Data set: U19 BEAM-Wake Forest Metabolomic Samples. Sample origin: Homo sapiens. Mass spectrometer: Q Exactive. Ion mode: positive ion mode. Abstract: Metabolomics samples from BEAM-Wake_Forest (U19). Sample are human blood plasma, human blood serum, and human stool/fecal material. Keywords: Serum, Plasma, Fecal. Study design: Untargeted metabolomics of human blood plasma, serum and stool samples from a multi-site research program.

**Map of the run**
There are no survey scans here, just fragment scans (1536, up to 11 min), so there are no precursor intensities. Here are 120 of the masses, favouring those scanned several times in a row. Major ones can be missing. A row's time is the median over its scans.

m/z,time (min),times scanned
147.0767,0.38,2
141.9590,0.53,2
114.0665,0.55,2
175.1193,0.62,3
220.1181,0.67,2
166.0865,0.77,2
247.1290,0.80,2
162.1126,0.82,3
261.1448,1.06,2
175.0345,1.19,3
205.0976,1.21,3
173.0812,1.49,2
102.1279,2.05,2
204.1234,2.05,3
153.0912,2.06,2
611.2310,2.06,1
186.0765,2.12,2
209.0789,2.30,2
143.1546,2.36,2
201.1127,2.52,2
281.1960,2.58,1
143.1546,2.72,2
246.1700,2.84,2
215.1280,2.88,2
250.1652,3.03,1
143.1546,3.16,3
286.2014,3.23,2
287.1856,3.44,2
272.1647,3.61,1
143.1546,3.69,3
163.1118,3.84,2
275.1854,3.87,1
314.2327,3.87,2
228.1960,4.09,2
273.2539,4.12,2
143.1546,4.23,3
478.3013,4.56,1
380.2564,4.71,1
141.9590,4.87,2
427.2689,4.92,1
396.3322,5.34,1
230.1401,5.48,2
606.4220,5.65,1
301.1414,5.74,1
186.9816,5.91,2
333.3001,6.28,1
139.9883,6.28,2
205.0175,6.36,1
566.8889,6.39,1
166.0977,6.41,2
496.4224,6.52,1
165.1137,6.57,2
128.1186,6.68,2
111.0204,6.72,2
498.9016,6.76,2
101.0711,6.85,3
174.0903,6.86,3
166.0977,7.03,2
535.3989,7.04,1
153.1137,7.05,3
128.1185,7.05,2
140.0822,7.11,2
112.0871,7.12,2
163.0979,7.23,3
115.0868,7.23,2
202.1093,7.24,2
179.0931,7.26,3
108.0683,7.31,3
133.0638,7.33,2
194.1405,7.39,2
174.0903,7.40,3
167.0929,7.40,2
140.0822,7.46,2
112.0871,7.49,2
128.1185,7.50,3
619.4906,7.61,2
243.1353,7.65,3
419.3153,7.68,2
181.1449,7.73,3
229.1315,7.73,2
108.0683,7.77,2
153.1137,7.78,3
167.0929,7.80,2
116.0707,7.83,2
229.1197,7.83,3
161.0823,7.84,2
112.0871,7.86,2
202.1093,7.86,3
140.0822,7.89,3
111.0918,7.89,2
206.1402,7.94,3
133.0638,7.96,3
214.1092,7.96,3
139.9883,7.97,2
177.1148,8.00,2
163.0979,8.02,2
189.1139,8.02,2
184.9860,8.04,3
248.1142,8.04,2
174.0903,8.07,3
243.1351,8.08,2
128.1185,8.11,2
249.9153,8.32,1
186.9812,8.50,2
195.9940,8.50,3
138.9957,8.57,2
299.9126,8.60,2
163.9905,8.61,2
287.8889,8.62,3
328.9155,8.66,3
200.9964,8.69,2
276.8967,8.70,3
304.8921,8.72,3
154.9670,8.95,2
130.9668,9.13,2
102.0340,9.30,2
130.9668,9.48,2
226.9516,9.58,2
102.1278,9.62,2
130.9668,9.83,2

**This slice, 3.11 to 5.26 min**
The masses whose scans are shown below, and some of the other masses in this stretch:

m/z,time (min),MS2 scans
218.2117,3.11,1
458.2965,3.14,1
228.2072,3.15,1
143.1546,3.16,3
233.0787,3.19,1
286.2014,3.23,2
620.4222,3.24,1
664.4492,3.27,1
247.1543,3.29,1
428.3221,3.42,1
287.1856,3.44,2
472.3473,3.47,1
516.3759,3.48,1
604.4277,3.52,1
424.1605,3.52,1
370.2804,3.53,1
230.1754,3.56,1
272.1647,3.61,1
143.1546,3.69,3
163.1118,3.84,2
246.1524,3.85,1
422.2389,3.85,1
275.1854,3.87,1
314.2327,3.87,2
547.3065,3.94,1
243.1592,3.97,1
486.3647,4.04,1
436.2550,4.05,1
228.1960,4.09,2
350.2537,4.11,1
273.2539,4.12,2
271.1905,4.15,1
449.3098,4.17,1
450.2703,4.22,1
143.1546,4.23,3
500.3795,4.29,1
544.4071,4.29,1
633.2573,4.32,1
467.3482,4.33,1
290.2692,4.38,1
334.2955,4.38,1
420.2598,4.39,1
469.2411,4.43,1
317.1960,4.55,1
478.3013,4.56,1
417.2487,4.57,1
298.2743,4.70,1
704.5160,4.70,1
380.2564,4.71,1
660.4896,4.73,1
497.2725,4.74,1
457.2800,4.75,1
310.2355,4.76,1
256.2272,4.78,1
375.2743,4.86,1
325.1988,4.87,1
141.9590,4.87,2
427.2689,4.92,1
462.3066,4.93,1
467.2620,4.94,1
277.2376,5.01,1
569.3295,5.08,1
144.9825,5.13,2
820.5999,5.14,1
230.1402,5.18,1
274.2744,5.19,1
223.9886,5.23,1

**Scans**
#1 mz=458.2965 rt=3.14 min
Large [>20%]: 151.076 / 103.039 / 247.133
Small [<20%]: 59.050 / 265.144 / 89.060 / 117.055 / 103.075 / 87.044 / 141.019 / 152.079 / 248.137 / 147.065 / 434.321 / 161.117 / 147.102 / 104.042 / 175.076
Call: Ion C20H44NO10+, likely [M+NH4]+ of C20H40O10; structure open. Likely class: Carboxylic acids and derivatives.
Chance of each structure for C20H40O10 [M+NH4]+: COC(=O)COCCOCCOCCOCCOCCOCCOCCOC(C)C 0.16; CC(C)(C)OC(=O)COCCOCCOCCOCCOCCOCCOCCO 0.09; COCCOCCOCCOCCOCCOCCOCCOCC(=O)OC(C)C (in silico) 0.07; not listed 0.68
Peak assignments: 59.050 C3H7O+; 87.044 C4H7O2+; 89.060 C4H9O2+; 103.039 C4H7O3+; 103.075 C5H11O2+; 117.055 C5H9O3+; 141.019 C6H5O4+; 147.065 C6H11O4+; 147.102 C7H15O3+; 151.076 C9H11O2+; 161.117 C8H17O3+; 175.076 C11H11O2+; 247.133 C15H19O3+

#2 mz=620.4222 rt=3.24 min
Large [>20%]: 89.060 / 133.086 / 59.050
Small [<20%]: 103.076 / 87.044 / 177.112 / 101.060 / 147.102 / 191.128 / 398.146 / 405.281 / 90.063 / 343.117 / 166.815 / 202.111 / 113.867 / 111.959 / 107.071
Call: Ion C28H62NO13+, likely [M+NH4]+ of C28H58O13; structure open. Likely class: Organooxygen compounds.
Peak assignments: 59.050 C3H7O+; 87.044 C4H7O2+; 89.060 C4H9O2+; 101.060 C5H9O2+; 103.076 C5H11O2+; 133.086 C6H13O3+; 147.102 C7H15O3+; 177.112 C8H17O4+; 191.128 C9H19O4+

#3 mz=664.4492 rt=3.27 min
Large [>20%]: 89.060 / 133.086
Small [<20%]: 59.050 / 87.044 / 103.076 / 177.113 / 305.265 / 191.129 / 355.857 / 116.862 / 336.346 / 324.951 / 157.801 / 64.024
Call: Ion C30H66NO14+, likely [M+NH4]+ of C30H62O14; structure open. Likely class: Organooxygen compounds.
Peak assignments: 59.050 C3H7O+; 87.044 C4H7O2+; 89.060 C4H9O2+; 103.076 C5H11O2+; 133.086 C6H13O3+; 177.113 C8H17O4+; 191.129 C9H19O4+

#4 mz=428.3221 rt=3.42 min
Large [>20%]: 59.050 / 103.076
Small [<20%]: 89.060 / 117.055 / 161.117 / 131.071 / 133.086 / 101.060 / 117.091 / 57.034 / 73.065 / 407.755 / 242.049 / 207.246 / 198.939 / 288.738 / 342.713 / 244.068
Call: Ion C20H46NO8+, likely [M+NH4]+ of C20H42O8; structure open. Likely class: Organooxygen compounds.
Chance of each structure for C20H42O8 [M+NH4]+: CC(O)COC(C)COC(C)COC(C)COC(C)COC(C)COCCO (in silico) 0.13; CC(CO)OCC(C)OCC(C)OCC(C)OCC(C)OCC(C)OCCO (in silico) 0.04; not listed 0.83
Peak assignments: 57.034 C3H5O+; 59.050 C3H7O+; 73.065 C4H9O+; 89.060 C4H9O2+; 101.060 C5H9O2+; 103.076 C5H11O2+; 117.055 C5H9O3+; 117.091 C6H13O2+; 131.071 C6H11O3+; 133.086 C6H13O3+; 161.117 C8H17O3+

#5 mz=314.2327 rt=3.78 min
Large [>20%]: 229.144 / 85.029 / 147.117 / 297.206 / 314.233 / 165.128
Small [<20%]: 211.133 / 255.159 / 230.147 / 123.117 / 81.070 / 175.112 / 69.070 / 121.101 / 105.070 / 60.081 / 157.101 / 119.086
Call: [M+H]+ of CAR 10:1, C17H31NO4 (rule-based lipid annotation). Double-bond position and branching are not determined.
Peak assignments: 60.081 C3H10N+; 69.070 C5H9+; 81.070 C6H9+; 85.029 C4H5O2+; 105.070 C8H9+; 119.086 C9H11+; 121.101 C9H13+; 123.117 C9H15+; 147.117 C11H15+; 157.101 C12H13+; 165.128 C11H17O+; 211.133 C12H19O3+; 229.144 C12H21O4+ (loss of C5H11N); 255.159 C14H23O4+ (loss of C3H9N); 297.206 C17H29O4+ (loss of NH3); 314.233 C17H32NO4+ (precursor)

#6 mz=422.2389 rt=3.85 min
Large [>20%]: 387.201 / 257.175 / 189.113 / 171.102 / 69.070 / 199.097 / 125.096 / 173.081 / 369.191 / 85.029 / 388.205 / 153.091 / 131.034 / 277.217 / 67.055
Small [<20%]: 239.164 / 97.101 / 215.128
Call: Ion C19H36NO9+, likely [M+NH4]+ of C19H32O9; structure open.
Peak assignments: 67.055 C5H7+; 69.070 C5H9+; 85.029 C4H5O2+; 97.101 C7H13+; 125.096 C8H13O+; 131.034 C5H7O4+; 153.091 C9H13O2+; 171.102 C9H15O3+; 173.081 C8H13O4+; 189.113 C9H17O4+; 199.097 C10H15O4+; 215.128 C11H19O4+; 239.164 C14H23O3+; 257.175 C14H25O4+; 277.217 C18H29O2+; 369.191 C19H29O7+ (loss of 2 H2O + NH3); 387.201 C19H31O8+ (loss of H2O + NH3)

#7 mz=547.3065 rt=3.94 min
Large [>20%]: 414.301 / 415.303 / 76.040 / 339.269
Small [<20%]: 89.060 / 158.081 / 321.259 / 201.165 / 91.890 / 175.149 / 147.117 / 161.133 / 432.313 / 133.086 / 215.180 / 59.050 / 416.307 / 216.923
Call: Best ion formula, uncertain: C26H47N2O8S+.

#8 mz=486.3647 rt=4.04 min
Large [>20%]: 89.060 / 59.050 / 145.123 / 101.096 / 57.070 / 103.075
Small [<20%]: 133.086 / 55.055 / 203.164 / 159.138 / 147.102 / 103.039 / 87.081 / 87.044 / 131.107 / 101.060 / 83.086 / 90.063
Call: Ion C23H52NO9+, likely [M+NH4]+ of C23H48O9; structure open. Likely class: Organooxygen compounds.
Peak assignments: 55.055 C4H7+; 57.070 C4H9+; 59.050 C3H7O+; 83.086 C6H11+; 87.044 C4H7O2+; 87.081 C5H11O+; 89.060 C4H9O2+; 101.060 C5H9O2+; 101.096 C6H13O+; 103.039 C4H7O3+; 103.075 C5H11O2+; 131.107 C7H15O2+; 133.086 C6H13O3+; 145.123 C8H17O2+; 147.102 C7H15O3+; 159.138 C9H19O2+; 203.164 C11H23O3+

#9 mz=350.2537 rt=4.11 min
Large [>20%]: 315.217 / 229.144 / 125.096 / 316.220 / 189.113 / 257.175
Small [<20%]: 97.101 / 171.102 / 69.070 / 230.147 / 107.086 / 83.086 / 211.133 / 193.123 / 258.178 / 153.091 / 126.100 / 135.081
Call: Ion C17H36NO6+, likely [M+NH4]+ of C17H32O6; structure open. Likely class: Fatty Acyls.
Peak assignments: 69.070 C5H9+; 83.086 C6H11+; 97.101 C7H13+; 107.086 C8H11+; 125.096 C8H13O+; 171.102 C9H15O3+; 189.113 C9H17O4+; 257.175 C14H25O4+; 315.217 C17H31O5+ (loss of H2O + NH3)

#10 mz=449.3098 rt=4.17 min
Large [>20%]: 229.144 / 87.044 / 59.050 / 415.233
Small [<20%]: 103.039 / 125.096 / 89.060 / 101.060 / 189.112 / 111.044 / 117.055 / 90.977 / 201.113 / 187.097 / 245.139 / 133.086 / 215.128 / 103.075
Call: Best ion formula, uncertain: C26H42NO5+. The selected precursor is its M+1 isotope peak.

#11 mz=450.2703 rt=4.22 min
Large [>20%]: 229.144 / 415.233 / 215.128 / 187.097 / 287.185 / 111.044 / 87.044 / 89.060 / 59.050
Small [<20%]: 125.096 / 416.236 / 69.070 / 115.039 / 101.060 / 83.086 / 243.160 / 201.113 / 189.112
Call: Ion C21H40NO9+, likely [M+NH4]+ of C21H36O9; structure open.
Peak assignments: 59.050 C3H7O+; 69.070 C5H9+; 83.086 C6H11+; 87.044 C4H7O2+; 89.060 C4H9O2+; 101.060 C5H9O2+; 111.044 C6H7O2+; 115.039 C5H7O3+; 125.096 C8H13O+; 187.097 C9H15O4+; 189.112 C9H17O4+; 201.113 C10H17O4+; 215.128 C11H19O4+; 229.144 C12H21O4+; 243.160 C13H23O4+; 287.185 C15H27O5+; 415.233 C21H35O8+ (loss of H2O + NH3)

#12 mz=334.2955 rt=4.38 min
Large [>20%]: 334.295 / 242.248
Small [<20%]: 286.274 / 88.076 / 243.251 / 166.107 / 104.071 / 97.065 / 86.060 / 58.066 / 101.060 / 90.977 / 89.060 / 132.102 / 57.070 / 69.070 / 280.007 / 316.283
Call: Ion C18H40NO4+, likely [M+H]+ of C18H39NO4; structure open. Likely class: Organonitrogen compounds.
Chance of each structure for C18H39NO4 [M+H]+: CCCCCCCCCCCC[N+]([O-])(CCO)CCOCCO (in silico) 0.12; 3-[2,3-dihydroxypropyl(dodecyl)amino]propane-1,2-diol, CCCCCCCCCCCCN(CC(O)CO)CC(O)CO 0.11; not listed 0.77
Peak assignments: 57.070 C4H9+; 58.066 C3H8N+; 69.070 C5H9+; 86.060 C4H8NO+; 88.076 C4H10NO+; 97.065 C6H9O+; 101.060 C5H9O2+; 104.071 C4H10NO2+; 132.102 C6H14NO2+; 166.107 C6H16NO4+; 242.248 C15H32NO+ (loss of C3H8O3); 286.274 C17H36NO2+ (loss of CH4O2); 334.295 C18H40NO4+ (precursor)

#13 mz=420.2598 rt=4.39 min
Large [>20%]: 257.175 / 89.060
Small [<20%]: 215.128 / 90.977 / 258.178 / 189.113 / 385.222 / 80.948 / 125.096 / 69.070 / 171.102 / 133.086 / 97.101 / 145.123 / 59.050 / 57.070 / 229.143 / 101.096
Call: Ion C20H38NO8+, likely [M+NH4]+ of C20H34O8; structure open.
Chance of each structure for C20H34O8 [M+NH4]+: CC(C)(COC(=O)CCCCCCCC(=O)O)COC(=O)CCCCC(=O)O (in silico) 0.21; not listed 0.79
Peak assignments: 57.070 C4H9+; 59.050 C3H7O+; 69.070 C5H9+; 89.060 C4H9O2+; 97.101 C7H13+; 101.096 C6H13O+; 125.096 C8H13O+; 133.086 C6H13O3+; 145.123 C8H17O2+; 171.102 C9H15O3+; 189.113 C9H17O4+; 215.128 C11H19O4+; 229.143 C12H21O4+; 257.175 C14H25O4+; 385.222 C20H33O7+ (loss of H2O + NH3)

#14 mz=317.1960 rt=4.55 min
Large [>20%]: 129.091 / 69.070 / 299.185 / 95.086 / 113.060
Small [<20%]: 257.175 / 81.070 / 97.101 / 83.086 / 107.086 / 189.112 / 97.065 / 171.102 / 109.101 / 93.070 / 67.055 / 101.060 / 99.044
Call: Ion C16H29O6+, likely [M+H]+ of C16H28O6; structure open. Likely class: Fatty Acyls.
Chance of each structure for C16H28O6 [M+H]+: CC(=O)OCC(C)(C)COC(=O)CCCCCCCC(=O)O (in silico) 0.21; not listed 0.79
Peak assignments: 67.055 C5H7+; 69.070 C5H9+; 81.070 C6H9+; 83.086 C6H11+; 93.070 C7H9+; 95.086 C7H11+; 97.065 C6H9O+; 97.101 C7H13+; 99.044 C5H7O2+; 101.060 C5H9O2+; 107.086 C8H11+; 109.101 C8H13+; 113.060 C6H9O2+; 129.091 C7H13O2+; 171.102 C9H15O3+; 189.112 C9H17O4+; 257.175 C14H25O4+ (loss of C2H4O2); 299.185 C16H27O5+ (loss of H2O)

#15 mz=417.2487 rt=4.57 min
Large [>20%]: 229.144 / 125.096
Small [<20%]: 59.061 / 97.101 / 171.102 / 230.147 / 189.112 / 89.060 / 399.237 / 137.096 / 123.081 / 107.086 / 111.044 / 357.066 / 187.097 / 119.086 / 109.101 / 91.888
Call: Ion C21H37O8+, likely [M+H]+ of C21H36O8; structure open.
Chance of each structure for C21H36O8 [M+H]+: 9-[2-(8-carboxyoctanoyloxy)propoxy]-9-oxononanoic acid, CC(COC(=O)CCCCCCCC(=O)O)OC(=O)CCCCCCCC(=O)O 0.22; O=C(O)CCCCCCCC(=O)OCCCOC(=O)CCCCCCCC(=O)O (in silico) 0.07; not listed 0.71
Peak assignments: 89.060 C4H9O2+; 97.101 C7H13+; 107.086 C8H11+; 109.101 C8H13+; 111.044 C6H7O2+; 119.086 C9H11+; 123.081 C8H11O+; 125.096 C8H13O+; 137.096 C9H13O+; 171.102 C9H15O3+; 187.097 C9H15O4+; 189.112 C9H17O4+; 229.144 C12H21O4+

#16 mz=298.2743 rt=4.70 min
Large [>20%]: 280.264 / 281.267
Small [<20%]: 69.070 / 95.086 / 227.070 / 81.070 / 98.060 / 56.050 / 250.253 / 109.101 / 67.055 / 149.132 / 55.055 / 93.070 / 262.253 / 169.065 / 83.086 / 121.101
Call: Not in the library, but it fragments like SPB 17:1;O2 offset by +12.0000 = +C. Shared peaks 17, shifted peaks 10. That gives C18H35NO2 ([M+H]+). The link is tentative.
Peak assignments: 55.055 C4H7+; 56.050 C3H6N+; 67.055 C5H7+; 69.070 C5H9+; 81.070 C6H9+; 83.086 C6H11+; 93.070 C7H9+; 95.086 C7H11+; 98.060 C5H8NO+; 109.101 C8H13+; 121.101 C9H13+; 149.132 C11H17+; 250.253 C17H32N+ (loss of CH4O2); 262.253 C18H32N+ (loss of 2 H2O); 280.264 C18H34NO+ (loss of H2O)

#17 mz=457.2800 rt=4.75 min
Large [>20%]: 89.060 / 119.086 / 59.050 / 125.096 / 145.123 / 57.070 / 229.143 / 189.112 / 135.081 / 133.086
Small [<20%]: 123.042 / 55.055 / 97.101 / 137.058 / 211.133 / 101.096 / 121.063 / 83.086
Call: Best ion formula, uncertain: C24H41O8+.
Peak assignments: 55.055 C4H7+; 57.070 C4H9+; 59.050 C3H7O+; 83.086 C6H11+; 89.060 C4H9O2+; 97.101 C7H13+; 101.096 C6H13O+; 119.086 C9H11+; 125.096 C8H13O+; 133.086 C6H13O3+; 135.081 C9H11O+; 145.123 C8H17O2+; 189.112 C9H17O4+; 211.133 C12H19O3+; 229.143 C12H21O4+

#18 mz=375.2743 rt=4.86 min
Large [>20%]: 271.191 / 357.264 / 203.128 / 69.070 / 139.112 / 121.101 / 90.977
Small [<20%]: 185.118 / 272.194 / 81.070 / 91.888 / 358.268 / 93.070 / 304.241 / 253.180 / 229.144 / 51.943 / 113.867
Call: Ion C20H39O6+, likely [M+H]+ of C20H38O6; structure open. Likely class: Fatty Acyls.
Chance of each structure for C20H38O6 [M+H]+: bis(3-hydroxy-2,2-dimethylpropyl) decanedioate, CC(C)(CO)COC(=O)CCCCCCCCC(=O)OCC(C)(C)CO 0.33; bis(5-hydroxypentyl) decanedioate, O=C(CCCCCCCCC(=O)OCCCCCO)OCCCCCO 0.10; not listed 0.57
Peak assignments: 69.070 C5H9+; 81.070 C6H9+; 93.070 C7H9+; 121.101 C9H13+; 139.112 C9H15O+; 185.118 C10H17O3+; 203.128 C10H19O4+; 229.144 C12H21O4+; 271.191 C15H27O4+; 357.264 C20H37O5+ (loss of H2O)

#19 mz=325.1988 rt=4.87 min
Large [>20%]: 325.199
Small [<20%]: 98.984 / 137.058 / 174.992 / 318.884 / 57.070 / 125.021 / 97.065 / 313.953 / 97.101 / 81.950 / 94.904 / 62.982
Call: Ion C16H30NaO5+, likely [M+Na]+ of C16H30O5; structure open. Another ion of the same compound would help confirm this.
Peak assignments: 57.070 C4H9+; 97.065 C6H9O+; 97.101 C7H13+; 125.021 C4H6NaO3+; 137.058 C6H10NaO2+; 325.199 C16H30NaO5+ (precursor)

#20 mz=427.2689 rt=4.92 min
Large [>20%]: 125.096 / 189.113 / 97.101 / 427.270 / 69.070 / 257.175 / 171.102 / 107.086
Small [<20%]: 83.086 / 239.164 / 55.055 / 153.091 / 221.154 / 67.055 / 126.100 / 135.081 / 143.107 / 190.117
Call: Best ion formula, uncertain: C23H39O7+.
Peak assignments: 55.055 C4H7+; 67.055 C5H7+; 69.070 C5H9+; 83.086 C6H11+; 97.101 C7H13+; 107.086 C8H11+; 125.096 C8H13O+; 135.081 C9H11O+; 143.107 C8H15O2+; 153.091 C9H13O2+; 171.102 C9H15O3+; 189.113 C9H17O4+; 221.154 C14H21O2+; 239.164 C14H23O3+; 257.175 C14H25O4+; 427.270 C23H39O7+ (precursor)

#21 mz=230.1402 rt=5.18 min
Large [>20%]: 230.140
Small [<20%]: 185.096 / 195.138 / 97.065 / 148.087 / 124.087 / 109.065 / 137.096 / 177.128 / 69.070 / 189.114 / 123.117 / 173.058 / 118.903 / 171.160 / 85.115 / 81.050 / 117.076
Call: Best ion formula, uncertain: C12H16N5+. This scan alone may not settle the call.

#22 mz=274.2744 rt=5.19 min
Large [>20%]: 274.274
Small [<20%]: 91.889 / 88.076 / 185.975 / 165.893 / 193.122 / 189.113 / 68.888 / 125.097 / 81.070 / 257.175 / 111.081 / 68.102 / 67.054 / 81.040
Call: Ion formula C16H36NO2+; adduct and structure open. This scan alone may not settle the call.

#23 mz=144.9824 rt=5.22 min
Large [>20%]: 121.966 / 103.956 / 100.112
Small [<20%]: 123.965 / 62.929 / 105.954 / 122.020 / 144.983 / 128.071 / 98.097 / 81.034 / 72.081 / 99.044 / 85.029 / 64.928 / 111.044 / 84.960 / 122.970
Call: Reads as inorganic or metal-containing ion.

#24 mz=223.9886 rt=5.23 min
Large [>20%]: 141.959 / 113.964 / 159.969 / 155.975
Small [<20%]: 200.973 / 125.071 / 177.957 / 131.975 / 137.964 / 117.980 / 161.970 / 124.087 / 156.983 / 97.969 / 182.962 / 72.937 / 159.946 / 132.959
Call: Reads as inorganic or metal-containing ion.

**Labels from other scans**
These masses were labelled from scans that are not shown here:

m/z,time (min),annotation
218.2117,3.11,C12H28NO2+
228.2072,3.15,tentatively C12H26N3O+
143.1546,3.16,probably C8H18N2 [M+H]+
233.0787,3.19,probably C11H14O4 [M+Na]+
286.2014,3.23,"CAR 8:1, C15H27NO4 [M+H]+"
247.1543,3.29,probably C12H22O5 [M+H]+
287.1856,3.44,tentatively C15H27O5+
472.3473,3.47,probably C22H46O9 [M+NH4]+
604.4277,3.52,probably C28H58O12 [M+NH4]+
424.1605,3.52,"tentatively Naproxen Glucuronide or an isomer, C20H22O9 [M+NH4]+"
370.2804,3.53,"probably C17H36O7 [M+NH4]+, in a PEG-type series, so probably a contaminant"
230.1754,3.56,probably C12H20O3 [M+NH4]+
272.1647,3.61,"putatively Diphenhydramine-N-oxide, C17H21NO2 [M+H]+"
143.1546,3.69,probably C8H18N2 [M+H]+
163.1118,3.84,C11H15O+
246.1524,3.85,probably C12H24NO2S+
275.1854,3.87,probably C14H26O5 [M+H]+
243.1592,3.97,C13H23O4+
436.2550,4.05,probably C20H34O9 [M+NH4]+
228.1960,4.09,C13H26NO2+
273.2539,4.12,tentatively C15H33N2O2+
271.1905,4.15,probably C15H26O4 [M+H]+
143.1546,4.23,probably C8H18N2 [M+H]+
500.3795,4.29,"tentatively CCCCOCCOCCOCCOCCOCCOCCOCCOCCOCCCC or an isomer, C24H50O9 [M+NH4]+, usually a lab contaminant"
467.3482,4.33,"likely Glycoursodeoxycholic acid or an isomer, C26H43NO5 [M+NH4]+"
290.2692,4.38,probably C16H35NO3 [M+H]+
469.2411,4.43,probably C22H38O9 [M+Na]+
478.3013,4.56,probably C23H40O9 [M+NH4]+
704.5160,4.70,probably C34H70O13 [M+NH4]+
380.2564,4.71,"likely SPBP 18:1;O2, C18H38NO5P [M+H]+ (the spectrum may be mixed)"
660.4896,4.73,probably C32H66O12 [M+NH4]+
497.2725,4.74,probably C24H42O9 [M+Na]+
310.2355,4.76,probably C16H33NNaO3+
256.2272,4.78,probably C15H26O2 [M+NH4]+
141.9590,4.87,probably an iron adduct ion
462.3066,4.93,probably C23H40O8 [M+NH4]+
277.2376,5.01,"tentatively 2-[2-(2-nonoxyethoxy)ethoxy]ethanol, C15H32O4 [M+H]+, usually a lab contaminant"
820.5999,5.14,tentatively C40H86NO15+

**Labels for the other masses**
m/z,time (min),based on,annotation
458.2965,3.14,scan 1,probably C20H40O10 [M+NH4]+
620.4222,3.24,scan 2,"probably C28H58O13 [M+NH4]+, in a PEG-type series, so probably a contaminant"
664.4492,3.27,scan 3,"probably C30H62O14 [M+NH4]+, in a PEG-type series, so probably a contaminant"
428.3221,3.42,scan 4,probably C20H42O8 [M+NH4]+
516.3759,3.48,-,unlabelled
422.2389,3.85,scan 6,probably C19H32O9 [M+NH4]+
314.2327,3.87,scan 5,"CAR 10:1, C17H31NO4 [M+H]+"
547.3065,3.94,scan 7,tentatively C26H47N2O8S+
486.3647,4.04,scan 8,probably C23H48O9 [M+NH4]+
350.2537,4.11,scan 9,probably C17H32O6 [M+NH4]+
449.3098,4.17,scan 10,perhaps an isotope peak of C26H42NO5+
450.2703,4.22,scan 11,probably C21H36O9 [M+NH4]+
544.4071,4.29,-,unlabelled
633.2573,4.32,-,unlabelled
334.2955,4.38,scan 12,probably C18H39NO4 [M+H]+
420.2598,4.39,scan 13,probably C20H34O8 [M+NH4]+
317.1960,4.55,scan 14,probably C16H28O6 [M+H]+
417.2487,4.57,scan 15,probably C21H36O8 [M+H]+
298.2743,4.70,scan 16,probably C18H35NO2 [M+H]+
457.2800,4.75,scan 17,tentatively C24H41O8+
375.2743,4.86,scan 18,probably C20H38O6 [M+H]+
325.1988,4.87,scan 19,probably C16H30O5 [M+Na]+
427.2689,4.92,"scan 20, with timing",probably [M+H-H2O]+ of the molecule that gives 462.3066 (C23H40O8)
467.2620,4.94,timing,probably [M+Na]+ of the molecule that gives 462.3066 (C23H40O8)
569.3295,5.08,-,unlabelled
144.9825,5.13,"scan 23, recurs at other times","probably an inorganic or metal-containing ion (perhaps background, or a peak's tail)"
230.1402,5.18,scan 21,tentatively C12H16N5+
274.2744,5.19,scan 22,probably C16H36NO2+
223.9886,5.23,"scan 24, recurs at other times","probably an inorganic or metal-containing ion (perhaps background, or a peak's tail)"

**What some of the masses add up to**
- At 4.93 min, 3 masses probably come from one molecule, C23H40O8: 462.3066 [M+NH4]+, 467.2620 [M+Na]+ and 427.2689 [M+H-H2O]+.